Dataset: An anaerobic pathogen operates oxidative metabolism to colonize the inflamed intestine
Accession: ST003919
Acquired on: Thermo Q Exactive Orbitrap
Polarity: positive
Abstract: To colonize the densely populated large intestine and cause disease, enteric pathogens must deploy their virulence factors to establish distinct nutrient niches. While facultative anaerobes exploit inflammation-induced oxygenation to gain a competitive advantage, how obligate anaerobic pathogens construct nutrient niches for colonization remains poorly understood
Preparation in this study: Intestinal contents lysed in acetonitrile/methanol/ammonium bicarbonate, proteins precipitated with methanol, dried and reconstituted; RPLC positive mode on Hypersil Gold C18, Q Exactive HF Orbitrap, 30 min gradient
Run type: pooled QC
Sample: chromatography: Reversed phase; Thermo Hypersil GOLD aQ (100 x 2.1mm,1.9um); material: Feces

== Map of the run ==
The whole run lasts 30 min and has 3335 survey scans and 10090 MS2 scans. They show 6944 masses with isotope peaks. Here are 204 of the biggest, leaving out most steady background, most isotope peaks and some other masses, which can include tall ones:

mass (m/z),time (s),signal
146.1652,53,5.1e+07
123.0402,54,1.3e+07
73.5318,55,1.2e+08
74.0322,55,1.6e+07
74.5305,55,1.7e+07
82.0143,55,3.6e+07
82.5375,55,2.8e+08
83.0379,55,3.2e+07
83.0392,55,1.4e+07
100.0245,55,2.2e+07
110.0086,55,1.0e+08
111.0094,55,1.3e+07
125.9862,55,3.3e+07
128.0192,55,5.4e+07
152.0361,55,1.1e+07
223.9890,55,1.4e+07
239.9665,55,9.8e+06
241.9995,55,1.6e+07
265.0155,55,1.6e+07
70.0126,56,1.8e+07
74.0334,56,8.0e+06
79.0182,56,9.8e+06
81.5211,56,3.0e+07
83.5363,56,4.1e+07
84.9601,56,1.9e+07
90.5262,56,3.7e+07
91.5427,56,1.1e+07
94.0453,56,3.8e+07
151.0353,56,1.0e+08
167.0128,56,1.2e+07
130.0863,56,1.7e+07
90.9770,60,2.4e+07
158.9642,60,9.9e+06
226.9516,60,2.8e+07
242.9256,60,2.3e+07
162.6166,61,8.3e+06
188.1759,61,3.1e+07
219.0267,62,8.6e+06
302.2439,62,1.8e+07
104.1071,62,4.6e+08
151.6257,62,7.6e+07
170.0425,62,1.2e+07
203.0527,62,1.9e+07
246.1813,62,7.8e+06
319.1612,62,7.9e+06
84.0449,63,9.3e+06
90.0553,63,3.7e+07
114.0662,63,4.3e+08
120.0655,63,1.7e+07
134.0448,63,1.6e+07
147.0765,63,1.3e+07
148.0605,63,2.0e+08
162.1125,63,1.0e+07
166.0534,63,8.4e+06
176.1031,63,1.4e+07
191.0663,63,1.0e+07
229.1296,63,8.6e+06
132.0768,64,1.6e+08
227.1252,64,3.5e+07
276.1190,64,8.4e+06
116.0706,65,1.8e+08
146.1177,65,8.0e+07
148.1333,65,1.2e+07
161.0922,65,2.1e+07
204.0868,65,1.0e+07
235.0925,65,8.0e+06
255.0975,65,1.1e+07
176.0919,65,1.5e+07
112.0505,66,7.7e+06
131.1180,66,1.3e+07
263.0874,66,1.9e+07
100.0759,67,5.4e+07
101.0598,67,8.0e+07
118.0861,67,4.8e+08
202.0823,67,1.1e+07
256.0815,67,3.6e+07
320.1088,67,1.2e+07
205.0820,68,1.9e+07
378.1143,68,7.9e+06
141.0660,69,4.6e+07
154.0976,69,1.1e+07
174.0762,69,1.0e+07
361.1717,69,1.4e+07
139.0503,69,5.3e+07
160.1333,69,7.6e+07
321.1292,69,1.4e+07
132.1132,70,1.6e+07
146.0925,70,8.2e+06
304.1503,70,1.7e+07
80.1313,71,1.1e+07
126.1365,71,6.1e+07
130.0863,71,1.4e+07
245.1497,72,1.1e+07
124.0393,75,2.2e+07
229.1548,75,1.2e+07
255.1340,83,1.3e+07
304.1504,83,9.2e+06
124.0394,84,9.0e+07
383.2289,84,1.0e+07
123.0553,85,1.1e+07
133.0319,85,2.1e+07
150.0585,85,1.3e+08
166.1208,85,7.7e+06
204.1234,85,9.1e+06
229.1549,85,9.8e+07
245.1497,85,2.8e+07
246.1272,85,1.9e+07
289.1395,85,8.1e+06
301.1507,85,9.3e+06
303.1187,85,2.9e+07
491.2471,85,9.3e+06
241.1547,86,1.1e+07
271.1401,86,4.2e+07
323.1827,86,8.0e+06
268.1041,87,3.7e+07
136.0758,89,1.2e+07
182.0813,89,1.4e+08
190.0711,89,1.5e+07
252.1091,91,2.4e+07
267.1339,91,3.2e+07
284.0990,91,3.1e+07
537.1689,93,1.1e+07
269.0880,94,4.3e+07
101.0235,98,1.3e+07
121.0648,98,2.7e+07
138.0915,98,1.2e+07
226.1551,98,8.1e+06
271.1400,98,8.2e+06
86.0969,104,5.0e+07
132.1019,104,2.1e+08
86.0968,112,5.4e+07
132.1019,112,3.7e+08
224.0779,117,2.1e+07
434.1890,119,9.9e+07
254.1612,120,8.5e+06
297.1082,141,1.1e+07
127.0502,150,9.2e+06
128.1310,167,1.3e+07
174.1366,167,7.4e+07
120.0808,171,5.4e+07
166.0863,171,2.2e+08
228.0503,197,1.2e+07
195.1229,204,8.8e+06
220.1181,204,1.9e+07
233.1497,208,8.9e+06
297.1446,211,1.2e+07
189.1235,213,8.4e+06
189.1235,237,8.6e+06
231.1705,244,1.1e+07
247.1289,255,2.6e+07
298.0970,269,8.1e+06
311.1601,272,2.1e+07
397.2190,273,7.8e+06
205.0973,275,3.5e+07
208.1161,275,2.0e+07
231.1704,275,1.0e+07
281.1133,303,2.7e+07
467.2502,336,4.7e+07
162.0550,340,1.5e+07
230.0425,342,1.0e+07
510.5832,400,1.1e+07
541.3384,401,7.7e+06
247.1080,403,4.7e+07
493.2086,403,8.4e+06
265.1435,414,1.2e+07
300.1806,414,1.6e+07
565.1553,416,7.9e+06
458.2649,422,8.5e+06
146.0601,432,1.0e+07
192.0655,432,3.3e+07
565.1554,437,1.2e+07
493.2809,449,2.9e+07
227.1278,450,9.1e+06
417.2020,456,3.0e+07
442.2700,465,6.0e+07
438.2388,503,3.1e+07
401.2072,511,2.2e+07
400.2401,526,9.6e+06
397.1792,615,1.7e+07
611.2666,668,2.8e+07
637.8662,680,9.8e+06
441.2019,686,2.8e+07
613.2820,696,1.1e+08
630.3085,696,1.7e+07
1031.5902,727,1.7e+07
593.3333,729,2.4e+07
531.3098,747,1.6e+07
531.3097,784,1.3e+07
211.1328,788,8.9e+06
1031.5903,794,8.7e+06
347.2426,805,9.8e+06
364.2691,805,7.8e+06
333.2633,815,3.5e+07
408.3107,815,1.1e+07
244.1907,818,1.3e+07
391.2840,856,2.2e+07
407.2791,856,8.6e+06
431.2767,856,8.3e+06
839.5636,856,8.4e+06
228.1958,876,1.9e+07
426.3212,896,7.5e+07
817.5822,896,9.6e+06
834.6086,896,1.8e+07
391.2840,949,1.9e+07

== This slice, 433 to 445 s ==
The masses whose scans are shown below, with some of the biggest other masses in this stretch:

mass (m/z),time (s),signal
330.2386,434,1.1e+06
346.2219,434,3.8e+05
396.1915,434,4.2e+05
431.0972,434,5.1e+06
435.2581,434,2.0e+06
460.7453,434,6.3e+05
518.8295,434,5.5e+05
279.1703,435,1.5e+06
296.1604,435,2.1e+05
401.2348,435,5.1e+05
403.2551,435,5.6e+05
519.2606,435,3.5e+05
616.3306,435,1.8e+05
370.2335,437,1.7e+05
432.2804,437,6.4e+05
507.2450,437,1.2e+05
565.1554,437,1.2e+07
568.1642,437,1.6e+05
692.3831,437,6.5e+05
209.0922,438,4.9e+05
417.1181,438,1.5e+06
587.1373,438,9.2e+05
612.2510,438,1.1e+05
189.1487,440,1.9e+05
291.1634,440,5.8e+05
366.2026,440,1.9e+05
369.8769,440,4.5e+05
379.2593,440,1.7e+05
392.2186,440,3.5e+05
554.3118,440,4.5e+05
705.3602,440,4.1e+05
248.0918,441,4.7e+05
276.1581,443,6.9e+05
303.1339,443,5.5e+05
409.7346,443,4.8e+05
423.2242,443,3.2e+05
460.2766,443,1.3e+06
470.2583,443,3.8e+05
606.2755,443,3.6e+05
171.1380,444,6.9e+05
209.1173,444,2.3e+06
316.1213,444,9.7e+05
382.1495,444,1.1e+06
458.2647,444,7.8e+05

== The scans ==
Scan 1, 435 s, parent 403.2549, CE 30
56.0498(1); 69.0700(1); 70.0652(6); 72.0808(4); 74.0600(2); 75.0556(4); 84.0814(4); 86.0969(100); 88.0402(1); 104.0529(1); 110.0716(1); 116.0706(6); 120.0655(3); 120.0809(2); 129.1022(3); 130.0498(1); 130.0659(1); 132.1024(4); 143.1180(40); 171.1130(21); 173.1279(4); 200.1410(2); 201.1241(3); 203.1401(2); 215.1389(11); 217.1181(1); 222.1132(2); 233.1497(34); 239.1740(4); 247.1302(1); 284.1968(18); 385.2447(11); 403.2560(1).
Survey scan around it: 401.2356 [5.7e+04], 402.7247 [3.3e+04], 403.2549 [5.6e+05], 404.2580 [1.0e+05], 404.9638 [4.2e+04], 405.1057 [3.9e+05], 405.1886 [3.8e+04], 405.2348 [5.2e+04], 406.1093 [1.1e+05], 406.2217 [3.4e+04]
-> Likely formula C18H34N4O6 ([M+H]+, ion C18H35N4O6+). Confidence 0.99. Class: Polypeptides.

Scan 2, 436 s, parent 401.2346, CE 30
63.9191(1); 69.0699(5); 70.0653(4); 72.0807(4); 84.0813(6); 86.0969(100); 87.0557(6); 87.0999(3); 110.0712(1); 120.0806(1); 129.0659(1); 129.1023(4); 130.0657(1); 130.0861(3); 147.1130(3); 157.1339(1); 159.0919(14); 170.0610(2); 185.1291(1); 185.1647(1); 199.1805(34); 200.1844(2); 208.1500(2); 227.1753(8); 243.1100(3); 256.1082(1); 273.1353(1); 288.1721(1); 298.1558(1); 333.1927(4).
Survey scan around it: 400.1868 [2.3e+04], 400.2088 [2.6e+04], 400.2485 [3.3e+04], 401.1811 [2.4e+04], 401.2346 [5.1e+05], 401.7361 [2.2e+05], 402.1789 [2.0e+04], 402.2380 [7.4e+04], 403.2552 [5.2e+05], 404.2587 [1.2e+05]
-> By mass alone: 159.0919 C10H11N2+, 87.0557 C3H7N2O+, 86.0969 C5H12N+, 84.0813 C5H10N+. Tentative formulas, best first: C22H30FN4O2+ 0.18.

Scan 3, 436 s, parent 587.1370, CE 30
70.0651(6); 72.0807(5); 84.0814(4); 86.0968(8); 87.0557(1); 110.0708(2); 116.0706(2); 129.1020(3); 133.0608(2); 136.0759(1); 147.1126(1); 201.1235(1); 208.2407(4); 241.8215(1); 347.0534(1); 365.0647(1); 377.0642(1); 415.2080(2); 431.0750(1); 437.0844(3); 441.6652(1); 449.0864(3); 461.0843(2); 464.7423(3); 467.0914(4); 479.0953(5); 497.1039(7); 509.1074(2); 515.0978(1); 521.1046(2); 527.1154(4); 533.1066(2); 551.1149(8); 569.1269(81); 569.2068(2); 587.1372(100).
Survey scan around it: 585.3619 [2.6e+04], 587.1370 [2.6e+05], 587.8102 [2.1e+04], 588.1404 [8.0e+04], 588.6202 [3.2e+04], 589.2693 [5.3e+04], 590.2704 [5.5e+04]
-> Losses from the precursor: H2O to 569.1269. Likely formula C26H28O14 ([M+Na]+, ion C26H28NaO14+). Confidence 0.97. Class: Flavonoids.
Possible structures for C26H28O14 [M+Na]+ (probability):
Isoschaftoside, O=c1cc(-c2ccc(O)cc2)oc2c(C3OC(CO)C(O)C(O)C3O)c(O)c(C3OCC(O)C(O)C3O)c(O)c12 (0.07)
Schaftoside, O=c1cc(-c2ccc(O)cc2)oc2c(C3OCC(O)C(O)C3O)c(O)c(C3OC(CO)C(O)C(O)C3O)c(O)c12 (0.06)
Apigenin 6-C-glucoside 8-C-arabinoside, O=c1cc(-c2ccc(O)cc2)oc2c(C3OC(CO)C(O)C3O)c(O)c(C3OC(CO)C(O)C(O)C3O)c(O)c12 (0.04)
none of these (0.83)

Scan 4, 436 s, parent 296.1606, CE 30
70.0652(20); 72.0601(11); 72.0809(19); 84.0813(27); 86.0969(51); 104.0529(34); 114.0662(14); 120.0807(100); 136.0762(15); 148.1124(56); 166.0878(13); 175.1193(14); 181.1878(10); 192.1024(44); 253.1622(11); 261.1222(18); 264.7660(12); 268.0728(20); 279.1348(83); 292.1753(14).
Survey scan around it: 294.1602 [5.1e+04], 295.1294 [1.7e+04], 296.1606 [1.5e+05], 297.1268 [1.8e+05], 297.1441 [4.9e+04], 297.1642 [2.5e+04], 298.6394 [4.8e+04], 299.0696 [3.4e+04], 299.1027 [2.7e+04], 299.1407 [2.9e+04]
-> Likely formula C14H18N2O4 ([M+NH4]+, ion C14H22N3O4+). Confidence 0.73.

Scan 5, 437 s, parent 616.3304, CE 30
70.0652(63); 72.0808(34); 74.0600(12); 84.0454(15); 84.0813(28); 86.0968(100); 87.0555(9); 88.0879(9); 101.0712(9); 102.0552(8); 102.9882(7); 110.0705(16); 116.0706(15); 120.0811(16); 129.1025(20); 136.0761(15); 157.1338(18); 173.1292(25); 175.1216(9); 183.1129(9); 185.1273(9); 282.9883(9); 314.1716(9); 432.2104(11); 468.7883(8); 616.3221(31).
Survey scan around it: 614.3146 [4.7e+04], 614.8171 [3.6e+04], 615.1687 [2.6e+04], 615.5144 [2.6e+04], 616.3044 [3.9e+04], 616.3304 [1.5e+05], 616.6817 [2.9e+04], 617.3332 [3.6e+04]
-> By mass alone: 173.1292 C8H17N2O2+, 86.0968 C5H12N+, 84.0813 C5H10N+, 72.0808 C4H10N+, 70.0652 C4H8N+.

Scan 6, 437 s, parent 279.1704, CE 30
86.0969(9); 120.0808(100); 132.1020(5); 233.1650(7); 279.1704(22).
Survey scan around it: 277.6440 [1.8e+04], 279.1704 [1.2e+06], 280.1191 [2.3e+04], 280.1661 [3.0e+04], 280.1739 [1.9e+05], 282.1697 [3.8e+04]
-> Tentatively H-Phe-Leu-OH, CC(C)CC(NC(=O)C(N)Cc1ccccc1)C(=O)O or a related isomer (C15H22N2O3, [M+H]+). Confidence 0.55. Class: Carboxylic acids and derivatives.

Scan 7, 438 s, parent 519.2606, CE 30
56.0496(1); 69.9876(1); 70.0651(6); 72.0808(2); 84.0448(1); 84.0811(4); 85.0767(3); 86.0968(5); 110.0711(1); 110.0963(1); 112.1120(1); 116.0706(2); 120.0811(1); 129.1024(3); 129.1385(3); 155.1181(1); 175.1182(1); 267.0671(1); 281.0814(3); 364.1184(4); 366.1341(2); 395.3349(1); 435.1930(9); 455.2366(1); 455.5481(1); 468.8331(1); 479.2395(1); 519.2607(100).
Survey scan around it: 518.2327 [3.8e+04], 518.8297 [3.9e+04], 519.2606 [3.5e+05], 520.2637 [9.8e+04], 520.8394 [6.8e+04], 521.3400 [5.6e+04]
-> By mass alone: 129.1385 C7H17N2+, 129.1024 C6H13N2O+, 86.0968 C5H12N+, 84.0811 C5H10N+, 70.0651 C4H8N+. Tentative formulas, best first: C29H35N4O5+ 0.20.

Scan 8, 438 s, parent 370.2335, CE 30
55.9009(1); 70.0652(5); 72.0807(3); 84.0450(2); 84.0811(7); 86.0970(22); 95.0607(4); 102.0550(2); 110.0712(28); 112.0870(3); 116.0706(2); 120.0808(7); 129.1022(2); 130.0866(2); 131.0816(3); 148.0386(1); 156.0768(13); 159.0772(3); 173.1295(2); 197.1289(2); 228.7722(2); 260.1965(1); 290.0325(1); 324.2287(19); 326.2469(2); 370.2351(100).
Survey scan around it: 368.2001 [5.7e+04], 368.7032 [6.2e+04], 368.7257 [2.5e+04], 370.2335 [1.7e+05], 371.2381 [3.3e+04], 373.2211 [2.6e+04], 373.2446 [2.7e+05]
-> Losses from the precursor: CH2O2 to 324.2287. Best ion formula, uncertain: C18H32N3O5+. This scan alone may not settle the call. Confidence 0.83.

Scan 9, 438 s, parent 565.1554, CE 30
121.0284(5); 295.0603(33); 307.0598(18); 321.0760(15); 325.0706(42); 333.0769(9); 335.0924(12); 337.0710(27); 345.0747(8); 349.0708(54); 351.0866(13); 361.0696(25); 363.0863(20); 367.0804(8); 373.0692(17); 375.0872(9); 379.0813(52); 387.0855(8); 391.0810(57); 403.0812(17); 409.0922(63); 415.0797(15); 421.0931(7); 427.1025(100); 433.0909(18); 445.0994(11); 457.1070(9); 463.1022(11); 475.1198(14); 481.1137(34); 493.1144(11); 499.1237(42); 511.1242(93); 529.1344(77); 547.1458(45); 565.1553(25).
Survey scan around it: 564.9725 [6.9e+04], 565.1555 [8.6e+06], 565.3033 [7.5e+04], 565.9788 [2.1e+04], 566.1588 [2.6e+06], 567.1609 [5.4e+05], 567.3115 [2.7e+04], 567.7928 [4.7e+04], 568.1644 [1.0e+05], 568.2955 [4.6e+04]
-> Appears at about the same time as scan 3, and the two masses fit one molecule, C26H28O14, as [M+Na]+ there and [M+H]+ here. Neutral formula C26H28O14 ([M+H]+); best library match Isoschaftoside, SMILES O=c1cc(-c2ccc(O)cc2)oc2c(C3OC(CO)C(O)C(O)C3O)c(O)c(C3OCC(O)C(O)C3O)c(O)c12. The spectrum does not separate it from Schaftoside (O=c1cc(-c2ccc(O)cc2)oc2c(C3OCC(O)C(O)C3O)c(O)c(C3OC(CO)C(O)C(O)C3O)c(O)c12). (Phenylpropanoids and polyketides / Flavonoids)

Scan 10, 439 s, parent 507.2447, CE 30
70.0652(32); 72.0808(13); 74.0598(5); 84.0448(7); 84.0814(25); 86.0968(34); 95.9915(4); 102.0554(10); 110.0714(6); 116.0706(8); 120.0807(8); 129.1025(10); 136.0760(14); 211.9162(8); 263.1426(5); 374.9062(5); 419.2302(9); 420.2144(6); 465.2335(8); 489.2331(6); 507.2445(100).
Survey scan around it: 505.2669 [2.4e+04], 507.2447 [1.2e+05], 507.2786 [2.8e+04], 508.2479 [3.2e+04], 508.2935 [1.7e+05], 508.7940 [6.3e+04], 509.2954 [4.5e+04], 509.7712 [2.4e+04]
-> Losses from the precursor: C2H2O to 465.2335. Likely formula C24H34N4O8 ([M+H]+, ion C24H35N4O8+). This spectrum alone may not be enough to confirm it. Confidence 0.70.
Possible structures for C24H34N4O8 [M+H]+ (probability):
CC(C)C(NC(=O)C1CCCN1C(=O)C(N)Cc1ccc(O)cc1)C(=O)NC(CCC(=O)O)C(=O)O (in silico) (0.15)
none of these (0.85)

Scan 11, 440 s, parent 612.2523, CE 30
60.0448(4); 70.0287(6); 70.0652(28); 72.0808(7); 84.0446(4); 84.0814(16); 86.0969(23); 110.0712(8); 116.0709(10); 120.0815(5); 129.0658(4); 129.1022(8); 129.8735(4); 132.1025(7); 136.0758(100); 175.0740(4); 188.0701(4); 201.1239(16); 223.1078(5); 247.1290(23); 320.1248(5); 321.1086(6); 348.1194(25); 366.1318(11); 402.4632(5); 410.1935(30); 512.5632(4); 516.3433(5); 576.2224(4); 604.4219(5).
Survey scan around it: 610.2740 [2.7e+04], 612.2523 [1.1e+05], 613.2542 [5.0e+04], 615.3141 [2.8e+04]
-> By mass alone: 136.0758 C8H10NO+, 116.0709 C5H10NO2+, 86.0969 C5H12N+, 84.0814 C5H10N+, 70.0652 C4H8N+.

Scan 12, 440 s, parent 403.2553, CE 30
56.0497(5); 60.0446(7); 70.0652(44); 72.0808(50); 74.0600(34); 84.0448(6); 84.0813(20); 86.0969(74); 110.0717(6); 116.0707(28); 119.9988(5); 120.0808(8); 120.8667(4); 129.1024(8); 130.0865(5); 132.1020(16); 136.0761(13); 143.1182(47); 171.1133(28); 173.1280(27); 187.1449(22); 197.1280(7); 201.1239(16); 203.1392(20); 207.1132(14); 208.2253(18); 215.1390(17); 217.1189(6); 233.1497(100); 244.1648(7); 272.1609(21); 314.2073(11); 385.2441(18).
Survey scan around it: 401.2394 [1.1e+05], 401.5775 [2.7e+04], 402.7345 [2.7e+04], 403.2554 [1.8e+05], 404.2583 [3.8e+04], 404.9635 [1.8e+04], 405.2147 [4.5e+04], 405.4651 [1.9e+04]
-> Likely formula C18H34N4O6 ([M+H]+, ion C18H35N4O6+). Confidence 0.96.

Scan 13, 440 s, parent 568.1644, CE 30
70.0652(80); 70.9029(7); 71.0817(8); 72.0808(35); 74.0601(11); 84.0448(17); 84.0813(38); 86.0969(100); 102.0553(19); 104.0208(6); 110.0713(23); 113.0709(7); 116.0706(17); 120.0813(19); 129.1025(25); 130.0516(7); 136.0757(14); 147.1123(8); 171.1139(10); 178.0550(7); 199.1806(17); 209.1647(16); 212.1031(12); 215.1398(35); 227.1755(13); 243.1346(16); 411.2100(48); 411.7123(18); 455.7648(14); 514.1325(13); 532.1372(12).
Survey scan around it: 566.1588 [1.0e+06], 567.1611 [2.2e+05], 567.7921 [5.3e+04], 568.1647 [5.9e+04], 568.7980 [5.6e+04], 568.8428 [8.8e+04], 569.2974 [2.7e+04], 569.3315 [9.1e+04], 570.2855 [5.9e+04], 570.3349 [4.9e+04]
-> By mass alone: 129.1025 C6H13N2O+, 86.0969 C5H12N+, 84.0813 C5H10N+, 72.0808 C4H10N+, 70.0652 C4H8N+. The spectrum may be mixed.

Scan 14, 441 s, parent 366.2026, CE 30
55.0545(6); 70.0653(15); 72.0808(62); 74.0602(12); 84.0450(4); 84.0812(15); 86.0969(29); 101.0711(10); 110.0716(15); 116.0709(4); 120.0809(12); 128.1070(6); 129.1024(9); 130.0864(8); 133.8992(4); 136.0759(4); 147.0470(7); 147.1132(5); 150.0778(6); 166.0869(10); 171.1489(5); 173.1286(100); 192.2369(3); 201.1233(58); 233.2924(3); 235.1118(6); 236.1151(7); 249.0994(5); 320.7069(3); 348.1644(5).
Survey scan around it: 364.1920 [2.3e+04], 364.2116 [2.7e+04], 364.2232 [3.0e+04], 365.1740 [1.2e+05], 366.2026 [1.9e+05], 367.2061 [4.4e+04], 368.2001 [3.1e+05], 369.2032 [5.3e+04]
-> Likely formula C18H27N3O5 ([M+H]+, ion C18H28N3O5+). Confidence 0.97. Class: Polypeptides.
Possible structures for C18H27N3O5 [M+H]+ (probability):
Val-Thr-Phe, CC(C)C(N)C(=O)NC(C(=O)NC(Cc1ccccc1)C(=O)O)C(C)O (0.26)
Thr-Val-Phe, CC(C)C(NC(=O)C(N)C(C)O)C(=O)NC(Cc1ccccc1)C(=O)O (0.08)
none of these (0.66)

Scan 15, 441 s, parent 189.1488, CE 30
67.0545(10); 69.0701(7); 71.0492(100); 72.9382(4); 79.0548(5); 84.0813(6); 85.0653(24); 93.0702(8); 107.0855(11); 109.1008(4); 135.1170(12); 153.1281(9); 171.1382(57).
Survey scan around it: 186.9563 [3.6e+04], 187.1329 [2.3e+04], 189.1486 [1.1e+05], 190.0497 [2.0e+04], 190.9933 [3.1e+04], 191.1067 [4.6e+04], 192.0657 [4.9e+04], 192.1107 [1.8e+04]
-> Likely formula C10H20O3 ([M+H]+, ion C10H21O3+). Confidence 0.95.
Possible structures for C10H20O3 [M+H]+ (probability):
10-Hydroxydecanoic acid, O=C(O)CCCCCCCCCO (0.06)
2,6-Dimethyl-7-octene-2,3,6-triol, C=CC(C)(O)CCC(O)C(C)(C)O (0.04)
none of these (0.90)

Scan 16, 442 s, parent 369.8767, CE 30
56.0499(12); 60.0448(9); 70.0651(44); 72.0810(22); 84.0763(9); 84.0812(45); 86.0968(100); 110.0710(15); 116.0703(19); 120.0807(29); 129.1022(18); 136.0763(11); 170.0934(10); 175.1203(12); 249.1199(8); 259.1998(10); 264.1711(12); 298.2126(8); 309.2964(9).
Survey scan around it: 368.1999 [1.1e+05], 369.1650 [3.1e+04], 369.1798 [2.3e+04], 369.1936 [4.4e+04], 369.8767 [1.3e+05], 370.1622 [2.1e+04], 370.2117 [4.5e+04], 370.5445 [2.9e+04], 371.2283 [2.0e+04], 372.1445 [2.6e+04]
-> By mass alone: 120.0807 C8H10N+, 86.0968 C5H12N+, 84.0812 C5H10N+, 72.0810 C4H10N+, 70.0651 C4H8N+.

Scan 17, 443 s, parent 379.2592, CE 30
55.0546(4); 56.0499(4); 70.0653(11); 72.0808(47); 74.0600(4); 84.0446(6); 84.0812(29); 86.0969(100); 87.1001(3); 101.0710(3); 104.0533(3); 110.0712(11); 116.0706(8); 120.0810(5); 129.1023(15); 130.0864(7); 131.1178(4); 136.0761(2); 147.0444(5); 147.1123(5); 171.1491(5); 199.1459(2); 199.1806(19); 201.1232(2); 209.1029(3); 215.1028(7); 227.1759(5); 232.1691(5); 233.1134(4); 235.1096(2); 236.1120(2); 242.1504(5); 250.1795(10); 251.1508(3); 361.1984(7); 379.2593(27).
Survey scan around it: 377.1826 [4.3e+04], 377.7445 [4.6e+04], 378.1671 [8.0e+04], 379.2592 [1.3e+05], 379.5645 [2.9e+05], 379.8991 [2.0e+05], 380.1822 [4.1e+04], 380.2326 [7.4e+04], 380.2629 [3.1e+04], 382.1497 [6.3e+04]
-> Best ion formula, uncertain: C21H35N2O4+. Confidence 0.78. The spectrum may be mixed.

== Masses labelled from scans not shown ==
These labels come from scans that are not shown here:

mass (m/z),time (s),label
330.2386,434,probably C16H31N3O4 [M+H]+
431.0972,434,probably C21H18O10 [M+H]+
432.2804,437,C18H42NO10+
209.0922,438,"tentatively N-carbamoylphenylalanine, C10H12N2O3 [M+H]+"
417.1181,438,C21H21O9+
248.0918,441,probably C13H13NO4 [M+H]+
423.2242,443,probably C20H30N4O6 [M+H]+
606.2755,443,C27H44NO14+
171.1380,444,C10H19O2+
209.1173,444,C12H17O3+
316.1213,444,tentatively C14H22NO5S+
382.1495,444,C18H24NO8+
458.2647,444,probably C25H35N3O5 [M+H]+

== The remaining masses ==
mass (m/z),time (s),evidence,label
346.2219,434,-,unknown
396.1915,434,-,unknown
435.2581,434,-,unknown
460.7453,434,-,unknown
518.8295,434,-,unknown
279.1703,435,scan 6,"tentatively H-Phe-Leu-OH or an isomer, C15H22N2O3 [M+H]+"
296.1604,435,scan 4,probably C14H18N2O4 [M+NH4]+
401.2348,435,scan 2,unknown
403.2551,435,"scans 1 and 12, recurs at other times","probably C18H34N4O6 [M+H]+ (perhaps background, or a peak's tail)"
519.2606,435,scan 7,unknown
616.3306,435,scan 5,unknown
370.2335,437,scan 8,tentatively C18H32N3O5+
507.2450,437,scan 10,probably C24H34N4O8 [M+H]+
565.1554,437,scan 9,"putatively Isoschaftoside or an isomer, C26H28O14 [M+H]+"
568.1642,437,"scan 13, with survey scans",probably an isotope peak of 565.1554
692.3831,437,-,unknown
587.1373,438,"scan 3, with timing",probably [M+Na]+ of the molecule that gives 565.1554 (putatively Isoschaftoside or an isomer)
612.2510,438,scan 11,unknown
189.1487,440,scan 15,probably C10H20O3 [M+H]+
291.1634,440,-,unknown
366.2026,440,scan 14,probably C18H27N3O5 [M+H]+
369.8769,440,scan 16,unknown
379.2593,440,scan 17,tentatively C21H35N2O4+ (the spectrum may be mixed)
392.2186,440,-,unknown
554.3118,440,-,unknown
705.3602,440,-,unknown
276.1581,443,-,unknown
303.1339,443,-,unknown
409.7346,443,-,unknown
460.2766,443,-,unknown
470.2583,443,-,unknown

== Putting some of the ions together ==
- At 437 s, 2 masses probably come from one molecule, putatively Isoschaftoside or an isomer (C26H28O14): 565.1554 [M+H]+ and 587.1373 [M+Na]+.